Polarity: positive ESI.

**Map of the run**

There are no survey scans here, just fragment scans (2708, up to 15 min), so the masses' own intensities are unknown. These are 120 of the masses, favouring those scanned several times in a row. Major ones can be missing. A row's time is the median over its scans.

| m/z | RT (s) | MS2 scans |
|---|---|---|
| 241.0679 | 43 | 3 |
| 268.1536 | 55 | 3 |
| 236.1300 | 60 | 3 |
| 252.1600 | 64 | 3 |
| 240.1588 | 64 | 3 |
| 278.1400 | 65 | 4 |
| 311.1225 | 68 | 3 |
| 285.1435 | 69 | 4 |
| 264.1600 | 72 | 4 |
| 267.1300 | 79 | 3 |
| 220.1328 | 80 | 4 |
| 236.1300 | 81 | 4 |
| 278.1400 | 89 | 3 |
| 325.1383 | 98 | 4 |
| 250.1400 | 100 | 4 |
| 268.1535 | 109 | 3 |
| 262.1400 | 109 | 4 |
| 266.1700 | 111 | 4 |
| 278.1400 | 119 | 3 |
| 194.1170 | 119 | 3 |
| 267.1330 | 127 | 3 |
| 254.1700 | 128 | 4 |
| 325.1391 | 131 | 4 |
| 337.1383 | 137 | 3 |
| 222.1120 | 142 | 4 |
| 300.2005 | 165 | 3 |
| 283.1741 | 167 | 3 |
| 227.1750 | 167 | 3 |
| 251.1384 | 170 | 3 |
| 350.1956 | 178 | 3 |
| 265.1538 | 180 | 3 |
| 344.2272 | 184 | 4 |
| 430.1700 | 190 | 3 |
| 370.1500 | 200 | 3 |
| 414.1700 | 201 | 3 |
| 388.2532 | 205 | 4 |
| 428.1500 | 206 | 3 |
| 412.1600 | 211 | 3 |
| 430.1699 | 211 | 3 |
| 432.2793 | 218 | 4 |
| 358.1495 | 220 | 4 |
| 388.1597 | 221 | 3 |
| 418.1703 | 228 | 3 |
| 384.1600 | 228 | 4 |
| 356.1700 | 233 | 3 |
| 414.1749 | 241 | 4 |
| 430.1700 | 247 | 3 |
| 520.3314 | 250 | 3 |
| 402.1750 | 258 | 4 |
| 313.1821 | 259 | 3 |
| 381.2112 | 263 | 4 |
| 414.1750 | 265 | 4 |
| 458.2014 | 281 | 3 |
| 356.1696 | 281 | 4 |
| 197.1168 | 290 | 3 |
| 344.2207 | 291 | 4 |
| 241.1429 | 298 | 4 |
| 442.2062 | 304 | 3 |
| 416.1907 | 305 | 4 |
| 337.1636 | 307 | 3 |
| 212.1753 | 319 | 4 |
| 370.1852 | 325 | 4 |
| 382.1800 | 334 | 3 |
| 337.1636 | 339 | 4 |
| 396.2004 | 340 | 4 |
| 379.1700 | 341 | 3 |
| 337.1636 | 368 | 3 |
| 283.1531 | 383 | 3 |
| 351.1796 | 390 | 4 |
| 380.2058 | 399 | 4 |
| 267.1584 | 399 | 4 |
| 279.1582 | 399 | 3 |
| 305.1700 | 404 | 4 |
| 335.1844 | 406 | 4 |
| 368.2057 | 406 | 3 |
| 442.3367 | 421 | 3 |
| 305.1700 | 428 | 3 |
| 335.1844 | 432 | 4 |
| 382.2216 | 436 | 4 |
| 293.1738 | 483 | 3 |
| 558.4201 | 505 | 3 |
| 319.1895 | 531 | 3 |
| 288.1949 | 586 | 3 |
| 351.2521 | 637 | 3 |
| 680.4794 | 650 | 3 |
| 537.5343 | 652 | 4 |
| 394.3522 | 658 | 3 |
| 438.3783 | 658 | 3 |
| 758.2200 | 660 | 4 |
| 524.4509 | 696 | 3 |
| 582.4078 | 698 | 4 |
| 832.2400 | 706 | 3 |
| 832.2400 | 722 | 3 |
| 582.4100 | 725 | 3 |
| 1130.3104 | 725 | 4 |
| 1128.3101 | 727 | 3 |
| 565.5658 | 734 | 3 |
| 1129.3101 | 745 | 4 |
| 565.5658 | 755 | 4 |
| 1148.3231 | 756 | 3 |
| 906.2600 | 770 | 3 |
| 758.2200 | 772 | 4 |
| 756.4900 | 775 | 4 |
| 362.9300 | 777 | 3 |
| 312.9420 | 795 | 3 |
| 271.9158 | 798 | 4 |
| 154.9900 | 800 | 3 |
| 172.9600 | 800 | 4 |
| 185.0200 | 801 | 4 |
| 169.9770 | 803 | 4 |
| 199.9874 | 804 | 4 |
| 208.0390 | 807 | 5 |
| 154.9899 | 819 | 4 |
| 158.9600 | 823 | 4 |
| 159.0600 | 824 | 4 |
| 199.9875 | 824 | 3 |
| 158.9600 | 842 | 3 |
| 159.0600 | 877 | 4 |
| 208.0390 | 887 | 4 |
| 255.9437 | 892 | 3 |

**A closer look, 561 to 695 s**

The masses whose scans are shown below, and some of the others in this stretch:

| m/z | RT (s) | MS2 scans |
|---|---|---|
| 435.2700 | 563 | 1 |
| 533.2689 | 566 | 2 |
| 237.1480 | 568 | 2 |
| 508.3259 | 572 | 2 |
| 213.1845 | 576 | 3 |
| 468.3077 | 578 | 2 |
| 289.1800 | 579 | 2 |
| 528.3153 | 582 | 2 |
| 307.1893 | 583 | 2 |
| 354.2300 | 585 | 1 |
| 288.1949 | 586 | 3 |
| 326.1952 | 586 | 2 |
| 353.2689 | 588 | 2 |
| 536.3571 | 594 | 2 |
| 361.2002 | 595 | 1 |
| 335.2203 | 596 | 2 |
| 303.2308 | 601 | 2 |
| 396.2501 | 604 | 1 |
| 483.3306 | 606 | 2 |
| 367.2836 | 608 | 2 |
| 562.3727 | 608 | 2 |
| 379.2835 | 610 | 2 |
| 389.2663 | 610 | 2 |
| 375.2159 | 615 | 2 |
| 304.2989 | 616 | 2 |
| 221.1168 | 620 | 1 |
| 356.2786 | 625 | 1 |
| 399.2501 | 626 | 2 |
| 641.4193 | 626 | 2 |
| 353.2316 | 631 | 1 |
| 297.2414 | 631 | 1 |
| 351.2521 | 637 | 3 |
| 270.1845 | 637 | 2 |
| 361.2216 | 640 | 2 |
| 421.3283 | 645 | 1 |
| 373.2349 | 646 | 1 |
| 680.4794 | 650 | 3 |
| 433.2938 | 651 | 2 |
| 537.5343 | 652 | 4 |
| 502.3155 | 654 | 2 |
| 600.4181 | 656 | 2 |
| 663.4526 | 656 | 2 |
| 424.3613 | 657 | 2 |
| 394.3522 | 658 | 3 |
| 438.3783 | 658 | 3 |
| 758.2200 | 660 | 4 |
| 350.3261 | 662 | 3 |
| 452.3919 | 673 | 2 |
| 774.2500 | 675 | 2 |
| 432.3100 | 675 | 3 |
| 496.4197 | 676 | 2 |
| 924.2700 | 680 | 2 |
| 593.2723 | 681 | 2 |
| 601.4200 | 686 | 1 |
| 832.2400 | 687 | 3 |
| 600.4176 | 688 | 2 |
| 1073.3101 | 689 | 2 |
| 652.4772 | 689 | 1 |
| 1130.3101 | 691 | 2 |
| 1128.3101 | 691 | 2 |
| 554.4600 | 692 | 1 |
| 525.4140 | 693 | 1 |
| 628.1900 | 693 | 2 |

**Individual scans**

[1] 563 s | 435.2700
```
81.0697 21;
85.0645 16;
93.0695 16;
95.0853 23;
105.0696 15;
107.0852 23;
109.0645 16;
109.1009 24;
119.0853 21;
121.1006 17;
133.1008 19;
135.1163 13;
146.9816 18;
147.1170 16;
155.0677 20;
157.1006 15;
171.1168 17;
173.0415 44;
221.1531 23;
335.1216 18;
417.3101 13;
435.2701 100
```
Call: Best ion formula, uncertain: C23H40NaO6+.
Peak assignments:
  81.0697 C6H9+
  85.0645 C5H9O+
  93.0695 C7H9+
  95.0853 C7H11+
  105.0696 C8H9+
  107.0852 C8H11+
  109.0645 C7H9O+
  109.1009 C8H13+
  119.0853 C9H11+
  135.1163 C10H15+
  147.1170 C11H15+
  155.0677 C6H12NaO3+
  157.1006 C12H13+
  171.1168 C13H15+
  173.0415 C5H10NaO5+
  221.1531 C14H21O2+
  435.2701 C23H40NaO6+ (precursor)
Candidates for C23H40O6 [M+Na]+, with the chance of each:
  0.40 CC(=O)CCC1C(C)(OC2OCC(O)C(O)C2O)CCC2C(C)(C)CCCC21C
  0.60 not listed

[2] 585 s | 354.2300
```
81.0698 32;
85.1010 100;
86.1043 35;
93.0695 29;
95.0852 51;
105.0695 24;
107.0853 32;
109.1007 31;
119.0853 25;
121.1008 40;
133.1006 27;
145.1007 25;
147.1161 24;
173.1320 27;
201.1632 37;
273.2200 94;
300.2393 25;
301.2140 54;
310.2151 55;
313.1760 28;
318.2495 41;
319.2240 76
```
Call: By mass alone: 173.1320 C13H17+, 147.1161 C11H15+, 119.0853 C9H11+, 109.1007 C8H13+, 107.0853 C8H11+, 105.0695 C8H9+, 95.0852 C7H11+, 93.0695 C7H9+, 85.1010 C6H13+, 81.0698 C6H9+.

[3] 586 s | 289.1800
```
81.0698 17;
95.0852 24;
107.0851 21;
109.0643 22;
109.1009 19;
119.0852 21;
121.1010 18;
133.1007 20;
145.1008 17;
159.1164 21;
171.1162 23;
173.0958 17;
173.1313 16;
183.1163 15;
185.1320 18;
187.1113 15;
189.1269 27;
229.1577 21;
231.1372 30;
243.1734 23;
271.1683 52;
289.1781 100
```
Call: Ion formula C18H25O3+; adduct and structure open.
Peak assignments:
  81.0698 C6H9+
  95.0852 C7H11+ (C11H14O3 lost)
  107.0851 C8H11+ (C10H14O3 lost)
  109.0643 C7H9O+ (C11H16O2 lost)
  109.1009 C8H13+ (C10H12O3 lost)
  119.0852 C9H11+ (C9H14O3 lost)
  159.1164 C12H15+ (C6H10O3 lost)
  171.1162 C13H15+ (C5H10O3 lost)
  173.0958 C12H13O+ (C6H12O2 lost)
  173.1313 C13H17+ (C5H8O3 lost)
  183.1163 C14H15+ (C4H10O3 lost)
  185.1320 C14H17+ (C4H8O3 lost)
  187.1113 C13H15O+ (C5H10O2 lost)
  189.1269 C13H17O+ (C5H8O2 lost)
  229.1577 C16H21O+ (C2H4O2 lost)
  231.1372 C15H19O2+ (C3H6O lost)
  243.1734 C17H23O+ (CH2O2 lost)
  271.1683 C18H23O2+ (H2O lost)
  289.1781 C18H25O3+ (precursor)

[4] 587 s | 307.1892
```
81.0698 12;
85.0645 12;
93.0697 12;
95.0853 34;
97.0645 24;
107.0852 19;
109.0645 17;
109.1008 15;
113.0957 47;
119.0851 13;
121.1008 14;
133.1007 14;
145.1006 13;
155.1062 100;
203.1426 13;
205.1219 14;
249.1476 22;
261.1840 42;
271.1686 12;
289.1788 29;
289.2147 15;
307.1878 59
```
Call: Ion formula C18H27O4+; adduct and structure open.
Peak assignments:
  81.0698 C6H9+
  85.0645 C5H9O+
  93.0697 C7H9+
  95.0853 C7H11+
  97.0645 C6H9O+
  107.0852 C8H11+
  109.0645 C7H9O+ (C11H18O3 lost)
  109.1008 C8H13+ (C10H14O4 lost)
  113.0957 C7H13O+ (C11H14O3 lost)
  119.0851 C9H11+ (C9H16O4 lost)
  155.1062 C9H15O2+ (C9H12O2 lost)
  203.1426 C14H19O+ (C4H8O3 lost)
  205.1219 C13H17O2+ (C5H10O2 lost)
  249.1476 C15H21O3+ (C3H6O lost)
  261.1840 C17H25O2+ (CH2O2 lost)
  271.1686 C18H23O2+ (2 H2O lost)
  289.1788 C18H25O3+ (H2O lost)
  307.1878 C18H27O4+ (precursor)

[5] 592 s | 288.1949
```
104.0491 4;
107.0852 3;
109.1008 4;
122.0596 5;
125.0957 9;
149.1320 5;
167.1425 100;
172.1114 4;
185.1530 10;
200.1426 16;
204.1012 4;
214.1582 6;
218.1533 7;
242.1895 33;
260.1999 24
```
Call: Ion formula C18H26NO2+; adduct and structure open.
Peak assignments:
  104.0491 C7H6N+ (C11H20O2 lost)
  122.0596 C7H8NO+ (C11H18O lost)
  125.0957 C8H13O+ (C10H13NO lost)
  149.1320 C11H17+ (C7H9NO2 lost)
  167.1425 C11H19O+ (C7H7NO lost)
  185.1530 C11H21O2+ (C7H5N lost)
  200.1426 C14H18N+ (C4H8O2 lost)
  204.1012 C12H14NO2+ (C6H12 lost)
  214.1582 C15H20N+ (C3H6O2 lost)
  218.1533 C14H20NO+ (C4H6O lost)
  242.1895 C17H24N+ (CH2O2 lost)
  260.1999 C17H26NO+ (CO lost)

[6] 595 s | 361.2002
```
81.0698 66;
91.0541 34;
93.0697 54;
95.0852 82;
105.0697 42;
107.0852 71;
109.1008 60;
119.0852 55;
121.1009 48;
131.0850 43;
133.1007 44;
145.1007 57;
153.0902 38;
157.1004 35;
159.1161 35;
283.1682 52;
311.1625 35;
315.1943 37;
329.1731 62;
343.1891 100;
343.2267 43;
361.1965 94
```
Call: Ion formula C21H29O5+; adduct and structure open.
Peak assignments:
  81.0698 C6H9+
  91.0541 C7H7+
  93.0697 C7H9+
  95.0852 C7H11+
  105.0697 C8H9+
  107.0852 C8H11+
  109.1008 C8H13+
  119.0852 C9H11+
  131.0850 C10H11+
  153.0902 C9H13O2+
  157.1004 C12H13+
  159.1161 C12H15+
  283.1682 C19H23O2+ (C2H6O3 lost)
  311.1625 C20H23O3+
  315.1943 C20H27O3+ (CH2O2 lost)
  329.1731 C20H25O4+ (CH4O lost)
  343.1891 C21H27O4+ (H2O lost)
  361.1965 C21H29O5+ (precursor)

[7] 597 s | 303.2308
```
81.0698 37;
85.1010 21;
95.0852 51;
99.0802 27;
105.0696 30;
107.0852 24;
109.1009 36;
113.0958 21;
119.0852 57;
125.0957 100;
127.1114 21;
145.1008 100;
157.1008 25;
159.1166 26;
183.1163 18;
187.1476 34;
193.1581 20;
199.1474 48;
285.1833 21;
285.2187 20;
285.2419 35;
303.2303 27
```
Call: Ion formula C20H31O2+; adduct and structure open.
Peak assignments:
  81.0698 C6H9+
  85.1010 C6H13+
  95.0852 C7H11+
  99.0802 C6H11O+
  105.0696 C8H9+ (C12H22O2 lost)
  107.0852 C8H11+ (C12H20O2 lost)
  109.1009 C8H13+ (C12H18O2 lost)
  113.0958 C7H13O+ (C13H18O lost)
  119.0852 C9H11+ (C11H20O2 lost)
  125.0957 C8H13O+ (C12H18O lost)
  127.1114 C8H15O+ (C12H16O lost)
  157.1008 C12H13+ (C8H18O2 lost)
  159.1166 C12H15+ (C8H16O2 lost)
  187.1476 C14H19+ (C6H12O2 lost)
  193.1581 C13H21O+ (C7H10O lost)
  199.1474 C15H19+ (C5H12O2 lost)
  303.2303 C20H31O2+ (precursor)

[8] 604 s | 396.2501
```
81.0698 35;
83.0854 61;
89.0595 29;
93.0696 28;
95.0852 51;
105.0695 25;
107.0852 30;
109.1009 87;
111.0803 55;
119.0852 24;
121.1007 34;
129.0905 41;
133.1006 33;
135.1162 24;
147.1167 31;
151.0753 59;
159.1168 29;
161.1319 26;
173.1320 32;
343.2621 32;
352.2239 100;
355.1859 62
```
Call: By mass alone: 173.1320 C13H17+, 161.1319 C12H17+, 159.1168 C12H15+, 151.0753 C9H11O2+, 147.1167 C11H15+, 135.1162 C10H15+, 129.0905 C7H13O2+, 119.0852 C9H11+, 111.0803 C7H11O+, 109.1009 C8H13+, 107.0852 C8H11+, 105.0695 C8H9+, 95.0852 C7H11+, 93.0696 C7H9+, 89.0595 C4H9O2+, 83.0854 C6H11+, 81.0698 C6H9+. Commonly read as 89.0595 (polyethylene glycol unit), though other structures fit.

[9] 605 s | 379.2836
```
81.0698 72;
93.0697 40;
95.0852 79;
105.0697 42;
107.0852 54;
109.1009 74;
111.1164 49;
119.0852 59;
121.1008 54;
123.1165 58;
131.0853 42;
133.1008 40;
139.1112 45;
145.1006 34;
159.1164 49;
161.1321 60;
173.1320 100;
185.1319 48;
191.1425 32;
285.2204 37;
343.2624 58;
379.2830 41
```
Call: Ion formula C23H39O4+; adduct and structure open.
Peak assignments:
  81.0698 C6H9+
  93.0697 C7H9+
  95.0852 C7H11+
  105.0697 C8H9+
  107.0852 C8H11+
  109.1009 C8H13+
  111.1164 C8H15+
  119.0852 C9H11+
  123.1165 C9H15+
  131.0853 C10H11+
  139.1112 C9H15O+
  159.1164 C12H15+
  161.1321 C12H17+
  173.1320 C13H17+
  185.1319 C14H17+
  191.1425 C13H19O+ (C10H20O3 lost)
  285.2204 C20H29O+
  343.2624 C23H35O2+ (2 H2O lost)
  379.2830 C23H39O4+ (precursor)
Candidates for C23H38O4 [M+H]+, with the chance of each:
  0.16 Meteneprost, C=C1CC(O)C(C=CC(O)C(C)(C)CCCC)C1CC=CCCCC(=O)O
  0.05 CC1(C)OCC(C2(C)C=C3C(O)CC4C(C)(C)C(O)CCC4(C)C3CC2)O1
  0.04 CC1(C)OCC(C2(C)C=C3CCC4C(C)(CO)CC(O)CC4(C)C3CC2)O1
  0.75 not listed

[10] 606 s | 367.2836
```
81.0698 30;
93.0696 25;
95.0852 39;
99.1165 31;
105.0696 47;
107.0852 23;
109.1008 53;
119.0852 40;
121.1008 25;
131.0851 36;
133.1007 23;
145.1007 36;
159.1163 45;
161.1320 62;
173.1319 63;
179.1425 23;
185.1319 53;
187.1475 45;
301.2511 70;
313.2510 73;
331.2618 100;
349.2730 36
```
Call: Ion formula C22H39O4+; adduct and structure open.
Peak assignments:
  81.0698 C6H9+
  93.0696 C7H9+
  95.0852 C7H11+
  99.1165 C7H15+
  105.0696 C8H9+
  107.0852 C8H11+
  109.1008 C8H13+
  119.0852 C9H11+
  131.0851 C10H11+
  159.1163 C12H15+
  161.1320 C12H17+
  173.1319 C13H17+
  179.1425 C12H19O+ (C10H20O3 lost)
  185.1319 C14H17+
  187.1475 C14H19+
  301.2511 C21H33O+
  313.2510 C22H33O+ (3 H2O lost)
  331.2618 C22H35O2+ (2 H2O lost)
  349.2730 C22H37O3+ (H2O lost)

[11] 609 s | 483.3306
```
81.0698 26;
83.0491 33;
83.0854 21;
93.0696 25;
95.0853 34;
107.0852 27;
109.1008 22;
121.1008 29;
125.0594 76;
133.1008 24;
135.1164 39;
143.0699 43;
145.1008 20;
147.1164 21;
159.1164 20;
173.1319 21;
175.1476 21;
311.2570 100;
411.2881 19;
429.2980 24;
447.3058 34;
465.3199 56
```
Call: Ion formula C27H47O7+; adduct and structure open.
Peak assignments:
  81.0698 C6H9+
  83.0491 C5H7O+
  83.0854 C6H11+
  93.0696 C7H9+
  95.0853 C7H11+
  107.0852 C8H11+
  109.1008 C8H13+
  125.0594 C7H9O2+
  135.1164 C10H15+
  143.0699 C7H11O3+
  147.1164 C11H15+
  159.1164 C12H15+
  173.1319 C13H17+
  175.1476 C13H19+
  311.2570 C19H35O3+ (C8H12O4 lost)
  411.2881 C27H39O3+
  429.2980 C27H41O4+ (3 H2O lost)
  465.3199 C27H45O6+ (H2O lost)

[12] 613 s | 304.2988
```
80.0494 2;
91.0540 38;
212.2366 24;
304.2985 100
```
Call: Ion formula C21H38N+; adduct and structure open.
Peak assignments:
  80.0494 C5H6N+
  91.0540 C7H7+
  212.2366 C14H30N+ (C7H8 lost)
  304.2985 C21H38N+ (precursor)

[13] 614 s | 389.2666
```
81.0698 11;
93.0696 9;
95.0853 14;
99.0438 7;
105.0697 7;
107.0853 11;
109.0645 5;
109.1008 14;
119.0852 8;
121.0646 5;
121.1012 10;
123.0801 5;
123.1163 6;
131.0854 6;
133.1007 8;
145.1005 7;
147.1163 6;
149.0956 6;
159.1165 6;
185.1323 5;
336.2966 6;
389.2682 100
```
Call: Best ion formula, uncertain: C24H37O4+.
Peak assignments:
  81.0698 C6H9+
  93.0696 C7H9+
  95.0853 C7H11+
  99.0438 C5H7O2+
  105.0697 C8H9+
  107.0853 C8H11+
  109.0645 C7H9O+
  109.1008 C8H13+
  119.0852 C9H11+
  121.0646 C8H9O+
  123.0801 C8H11O+
  123.1163 C9H15+
  131.0854 C10H11+
  147.1163 C11H15+
  149.0956 C10H13O+
  159.1165 C12H15+
  185.1323 C14H17+
  389.2682 C24H37O4+ (precursor)

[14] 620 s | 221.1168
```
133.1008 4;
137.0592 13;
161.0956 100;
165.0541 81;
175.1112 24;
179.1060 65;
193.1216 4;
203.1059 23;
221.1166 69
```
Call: Ion formula C13H17O3+; adduct and structure open.
Peak assignments:
  137.0592 C8H9O2+ (C5H8O lost)
  161.0956 C11H13O+ (C2H4O2 lost)
  165.0541 C9H9O3+ (C4H8 lost)
  175.1112 C12H15O+ (CH2O2 lost)
  179.1060 C11H15O2+ (C2H2O lost)
  203.1059 C13H15O2+ (H2O lost)
  221.1166 C13H17O3+ (precursor)

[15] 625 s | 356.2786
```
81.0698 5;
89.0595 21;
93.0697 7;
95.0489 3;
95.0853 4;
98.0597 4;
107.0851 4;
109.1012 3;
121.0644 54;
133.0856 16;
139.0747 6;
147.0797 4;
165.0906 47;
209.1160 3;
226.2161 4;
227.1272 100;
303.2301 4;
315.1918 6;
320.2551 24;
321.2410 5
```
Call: Likely formula C20H34O4 ([M+NH4]+, ion C20H38NO4+).
Peak assignments:
  81.0698 C6H9+
  93.0697 C7H9+
  121.0644 C8H9O+
  139.0747 C8H11O2+
  147.0797 C10H11O+
  165.0906 C10H13O2+
  227.1272 C12H19O4+ (C8H19N lost)
  321.2410 C20H33O3+ (H2O + NH3 lost)
Candidates for C20H34O4 [M+NH4]+, with the chance of each:
  0.49 CC(C)(C)CC(C)(C)c1ccc(OCCOCCOCCO)cc1
  0.51 not listed

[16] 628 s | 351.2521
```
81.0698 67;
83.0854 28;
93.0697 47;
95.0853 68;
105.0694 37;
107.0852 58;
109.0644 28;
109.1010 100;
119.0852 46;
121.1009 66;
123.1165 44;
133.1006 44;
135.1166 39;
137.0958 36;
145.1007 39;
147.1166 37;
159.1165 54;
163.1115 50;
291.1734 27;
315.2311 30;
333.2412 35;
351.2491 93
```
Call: Likely formula C21H34O4 ([M+H]+, ion C21H35O4+).
Peak assignments:
  81.0698 C6H9+
  83.0854 C6H11+
  93.0697 C7H9+
  95.0853 C7H11+
  105.0694 C8H9+
  107.0852 C8H11+
  109.0644 C7H9O+
  109.1010 C8H13+
  119.0852 C9H11+
  123.1165 C9H15+
  135.1166 C10H15+
  137.0958 C9H13O+
  147.1166 C11H15+
  159.1165 C12H15+ (C9H20O4 lost)
  163.1115 C11H15O+ (C10H20O3 lost)
  315.2311 C21H31O2+ (2 H2O lost)
  333.2412 C21H33O3+ (H2O lost)
  351.2491 C21H35O4+ (precursor)
Candidates for C21H34O4 [M+H]+, with the chance of each:
  0.16 Tetrahydrocorticosterone, CC12CC(O)C3C(CCC4CC(O)CCC43C)C1CCC2C(=O)CO
  0.84 not listed

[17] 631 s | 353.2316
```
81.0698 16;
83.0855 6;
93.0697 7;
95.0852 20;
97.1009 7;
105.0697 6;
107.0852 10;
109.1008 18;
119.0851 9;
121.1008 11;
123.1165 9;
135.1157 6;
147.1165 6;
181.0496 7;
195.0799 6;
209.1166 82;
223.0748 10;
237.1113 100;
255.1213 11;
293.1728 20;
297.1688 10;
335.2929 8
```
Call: Likely formula C20H32O5 ([M+H]+, ion C20H33O5+).
Peak assignments:
  81.0698 C6H9+
  83.0855 C6H11+
  93.0697 C7H9+
  95.0852 C7H11+
  97.1009 C7H13+
  105.0697 C8H9+
  107.0852 C8H11+
  109.1008 C8H13+
  119.0851 C9H11+
  123.1165 C9H15+
  135.1157 C10H15+
  147.1165 C11H15+
  181.0496 C9H9O4+ (C11H24O lost)
  209.1166 C12H17O3+ (C8H16O2 lost)
  237.1113 C13H17O4+ (C7H16O lost)
  255.1213 C13H19O5+ (C7H14 lost)
  297.1688 C16H25O5+ (C4H8 lost)

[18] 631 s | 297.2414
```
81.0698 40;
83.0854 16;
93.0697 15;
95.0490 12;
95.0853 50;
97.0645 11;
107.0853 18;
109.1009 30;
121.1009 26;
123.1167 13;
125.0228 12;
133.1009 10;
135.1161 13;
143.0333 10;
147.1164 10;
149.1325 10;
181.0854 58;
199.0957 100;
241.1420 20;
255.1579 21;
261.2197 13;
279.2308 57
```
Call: Ion formula C18H33O3+; adduct and structure open.
Peak assignments:
  81.0698 C6H9+
  83.0854 C6H11+
  93.0697 C7H9+
  95.0490 C6H7O+
  95.0853 C7H11+
  97.0645 C6H9O+
  107.0853 C8H11+ (C10H22O3 lost)
  109.1009 C8H13+ (C10H20O3 lost)
  123.1167 C9H15+ (C9H18O3 lost)
  135.1161 C10H15+ (C8H18O3 lost)
  147.1164 C11H15+
  149.1325 C11H17+ (C7H16O3 lost)
  261.2197 C18H29O+ (2 H2O lost)
  279.2308 C18H31O2+ (H2O lost)

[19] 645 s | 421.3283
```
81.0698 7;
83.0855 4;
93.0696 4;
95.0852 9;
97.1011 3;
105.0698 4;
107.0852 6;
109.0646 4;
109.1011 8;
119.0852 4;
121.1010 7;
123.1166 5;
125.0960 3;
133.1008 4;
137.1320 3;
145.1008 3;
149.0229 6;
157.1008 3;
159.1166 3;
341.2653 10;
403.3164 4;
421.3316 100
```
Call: Mass differences fit H2O to 403.3164. By mass alone: 159.1166 C12H15+, 157.1008 C12H13+, 137.1320 C10H17+, 125.0960 C8H13O+, 123.1166 C9H15+, 119.0852 C9H11+, 109.1011 C8H13+, 109.0646 C7H9O+, 107.0852 C8H11+, 105.0698 C8H9+, 97.1011 C7H13+, 95.0852 C7H11+, 93.0696 C7H9+, 83.0855 C6H11+, 81.0698 C6H9+. Ranked ion formulas (unconfirmed): C24H46NaO4+, score 0.19.

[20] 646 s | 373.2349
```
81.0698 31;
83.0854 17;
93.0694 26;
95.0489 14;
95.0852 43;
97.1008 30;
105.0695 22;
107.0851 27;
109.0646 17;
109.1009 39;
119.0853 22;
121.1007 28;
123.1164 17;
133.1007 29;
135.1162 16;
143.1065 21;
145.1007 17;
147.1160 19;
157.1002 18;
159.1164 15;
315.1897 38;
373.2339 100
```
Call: By mass alone: 159.1164 C12H15+, 157.1002 C12H13+, 147.1160 C11H15+, 143.1065 C8H15O2+, 135.1162 C10H15+, 123.1164 C9H15+, 119.0853 C9H11+, 109.1009 C8H13+, 109.0646 C7H9O+, 107.0851 C8H11+, 105.0695 C8H9+, 97.1008 C7H13+, 95.0852 C7H11+, 95.0489 C6H7O+, 93.0694 C7H9+, 83.0854 C6H11+, 81.0698 C6H9+.

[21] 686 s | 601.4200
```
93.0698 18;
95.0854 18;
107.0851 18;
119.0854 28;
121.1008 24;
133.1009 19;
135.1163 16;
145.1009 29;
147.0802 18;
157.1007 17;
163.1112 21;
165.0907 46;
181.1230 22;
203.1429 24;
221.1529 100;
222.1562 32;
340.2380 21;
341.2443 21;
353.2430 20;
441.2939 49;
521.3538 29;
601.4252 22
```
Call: By mass alone: 165.0907 C10H13O2+, 163.1112 C11H15O+, 157.1007 C12H13+, 135.1163 C10H15+, 119.0854 C9H11+, 107.0851 C8H11+, 95.0854 C7H11+, 93.0698 C7H9+. Ranked ion formulas (unconfirmed): C35H57N2O6+, score 0.47.

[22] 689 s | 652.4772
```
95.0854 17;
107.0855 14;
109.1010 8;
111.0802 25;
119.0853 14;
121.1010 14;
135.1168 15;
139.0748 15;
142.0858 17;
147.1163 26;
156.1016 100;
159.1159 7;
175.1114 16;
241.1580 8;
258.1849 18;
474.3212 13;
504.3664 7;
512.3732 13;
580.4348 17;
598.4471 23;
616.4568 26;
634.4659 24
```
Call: Ion formula C37H66NO8+; adduct and structure open.
Peak assignments:
  95.0854 C7H11+
  107.0855 C8H11+
  109.1010 C8H13+
  111.0802 C7H11O+
  119.0853 C9H11+
  135.1168 C10H15+
  139.0748 C8H11O2+
  142.0858 C7H12NO2+
  147.1163 C11H15+
  156.1016 C8H14NO2+
  159.1159 C12H15+
  175.1114 C12H15O+
  241.1580 C17H21O+
  258.1849 C17H24NO+
  504.3664 C30H50NO5+ (C7H16O3 lost)
  580.4348 C37H58NO4+
  616.4568 C37H62NO6+ (2 H2O lost)
  634.4659 C37H64NO7+ (H2O lost)

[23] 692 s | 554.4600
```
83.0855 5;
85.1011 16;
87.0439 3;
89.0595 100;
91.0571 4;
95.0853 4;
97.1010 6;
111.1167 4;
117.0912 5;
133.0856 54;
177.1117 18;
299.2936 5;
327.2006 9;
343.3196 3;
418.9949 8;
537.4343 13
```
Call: Likely formula C29H60O8 ([M+NH4]+, ion C29H64NO8+).
Peak assignments:
  83.0855 C6H11+
  85.1011 C6H13+
  95.0853 C7H11+
  97.1010 C7H13+
  117.0912 C6H13O2+
  299.2936 C19H39O2+
  327.2006 C14H31O8+
  537.4343 C29H61O8+ (NH3 lost)
Candidates for C29H60O8 [M+NH4]+, with the chance of each:
  0.48 CCCCCCCCCCCCCCCOCCOCCOCCOCCOCCOCCOCCO
  0.52 not listed

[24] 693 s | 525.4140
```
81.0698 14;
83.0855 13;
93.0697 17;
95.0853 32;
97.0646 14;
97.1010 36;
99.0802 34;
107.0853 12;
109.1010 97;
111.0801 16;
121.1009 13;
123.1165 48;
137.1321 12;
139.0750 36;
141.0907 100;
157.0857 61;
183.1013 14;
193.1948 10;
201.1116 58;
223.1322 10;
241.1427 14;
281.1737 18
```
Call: Best ion formula, uncertain: C31H57O6+.
Peak assignments:
  81.0698 C6H9+
  83.0855 C6H11+
  93.0697 C7H9+
  95.0853 C7H11+
  97.0646 C6H9O+
  97.1010 C7H13+
  99.0802 C6H11O+
  107.0853 C8H11+
  109.1010 C8H13+
  111.0801 C7H11O+
  123.1165 C9H15+
  137.1321 C10H17+
  139.0750 C8H11O2+
  141.0907 C8H13O2+
  157.0857 C8H13O3+
  183.1013 C10H15O3+
  193.1948 C14H25+
  201.1116 C10H17O4+
  223.1322 C13H19O3+
  241.1427 C13H21O4+
  281.1737 C16H25O4+

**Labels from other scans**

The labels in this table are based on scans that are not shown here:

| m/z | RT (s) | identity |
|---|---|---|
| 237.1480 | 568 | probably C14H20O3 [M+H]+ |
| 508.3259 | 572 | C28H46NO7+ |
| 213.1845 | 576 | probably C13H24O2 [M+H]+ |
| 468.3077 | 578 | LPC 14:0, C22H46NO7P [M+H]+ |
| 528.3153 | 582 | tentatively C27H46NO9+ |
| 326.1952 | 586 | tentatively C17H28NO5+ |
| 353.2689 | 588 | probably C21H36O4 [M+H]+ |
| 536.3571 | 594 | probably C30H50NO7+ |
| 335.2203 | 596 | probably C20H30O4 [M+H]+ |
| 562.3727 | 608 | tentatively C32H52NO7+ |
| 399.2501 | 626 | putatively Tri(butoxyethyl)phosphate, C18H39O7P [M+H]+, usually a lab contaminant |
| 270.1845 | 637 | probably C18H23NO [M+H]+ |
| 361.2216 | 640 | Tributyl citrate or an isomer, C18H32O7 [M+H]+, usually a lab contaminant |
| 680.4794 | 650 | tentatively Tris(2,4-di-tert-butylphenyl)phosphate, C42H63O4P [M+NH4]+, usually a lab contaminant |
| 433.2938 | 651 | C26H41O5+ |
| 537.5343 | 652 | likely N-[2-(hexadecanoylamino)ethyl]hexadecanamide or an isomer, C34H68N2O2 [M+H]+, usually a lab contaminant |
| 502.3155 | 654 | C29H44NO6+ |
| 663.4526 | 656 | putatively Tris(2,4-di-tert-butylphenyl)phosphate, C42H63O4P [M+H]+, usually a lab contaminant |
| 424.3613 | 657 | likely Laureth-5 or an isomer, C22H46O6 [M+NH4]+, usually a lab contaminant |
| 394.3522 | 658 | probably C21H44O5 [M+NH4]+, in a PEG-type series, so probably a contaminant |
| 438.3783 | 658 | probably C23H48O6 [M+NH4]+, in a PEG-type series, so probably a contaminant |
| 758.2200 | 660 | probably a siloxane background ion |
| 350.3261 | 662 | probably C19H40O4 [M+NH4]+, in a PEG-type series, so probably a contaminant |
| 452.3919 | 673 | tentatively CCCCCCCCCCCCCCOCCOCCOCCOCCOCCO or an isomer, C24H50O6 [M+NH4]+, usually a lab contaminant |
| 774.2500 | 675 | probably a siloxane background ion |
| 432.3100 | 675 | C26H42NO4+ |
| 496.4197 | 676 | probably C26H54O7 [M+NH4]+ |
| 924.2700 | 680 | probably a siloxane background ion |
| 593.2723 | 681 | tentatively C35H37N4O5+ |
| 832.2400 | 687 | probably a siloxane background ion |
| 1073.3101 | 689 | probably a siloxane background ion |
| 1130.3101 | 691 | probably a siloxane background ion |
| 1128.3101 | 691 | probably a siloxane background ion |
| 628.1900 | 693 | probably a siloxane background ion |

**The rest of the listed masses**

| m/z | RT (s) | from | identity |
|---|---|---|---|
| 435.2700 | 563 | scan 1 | tentatively C23H40NaO6+ |
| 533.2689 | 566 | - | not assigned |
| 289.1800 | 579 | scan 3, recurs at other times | C18H25O3+ (perhaps background, or a peak's tail) |
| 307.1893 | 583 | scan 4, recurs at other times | C18H27O4+ (perhaps background, or a peak's tail) |
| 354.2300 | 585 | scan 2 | not assigned |
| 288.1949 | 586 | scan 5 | C18H26NO2+ |
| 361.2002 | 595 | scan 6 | C21H29O5+ |
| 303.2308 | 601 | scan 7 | C20H31O2+ |
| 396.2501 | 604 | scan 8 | not assigned |
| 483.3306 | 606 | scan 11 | C27H47O7+ |
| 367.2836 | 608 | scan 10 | C22H39O4+ |
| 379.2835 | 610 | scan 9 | C23H39O4+ |
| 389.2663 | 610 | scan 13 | tentatively C24H37O4+ |
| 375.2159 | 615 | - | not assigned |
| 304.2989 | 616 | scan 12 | C21H38N+ |
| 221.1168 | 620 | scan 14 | C13H17O3+ |
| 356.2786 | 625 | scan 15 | probably C20H34O4 [M+NH4]+ |
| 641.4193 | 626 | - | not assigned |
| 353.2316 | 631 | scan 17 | probably C20H32O5 [M+H]+ |
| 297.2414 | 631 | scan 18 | C18H33O3+ |
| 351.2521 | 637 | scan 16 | probably C21H34O4 [M+H]+ |
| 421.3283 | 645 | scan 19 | not assigned |
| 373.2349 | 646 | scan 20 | not assigned |
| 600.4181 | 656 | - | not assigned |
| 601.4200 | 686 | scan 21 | not assigned |
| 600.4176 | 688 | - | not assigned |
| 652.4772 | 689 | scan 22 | C37H66NO8+ |
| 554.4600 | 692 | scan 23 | probably C29H60O8 [M+NH4]+, in a PEG-type series, so probably a contaminant |
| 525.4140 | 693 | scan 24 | tentatively C31H57O6+ |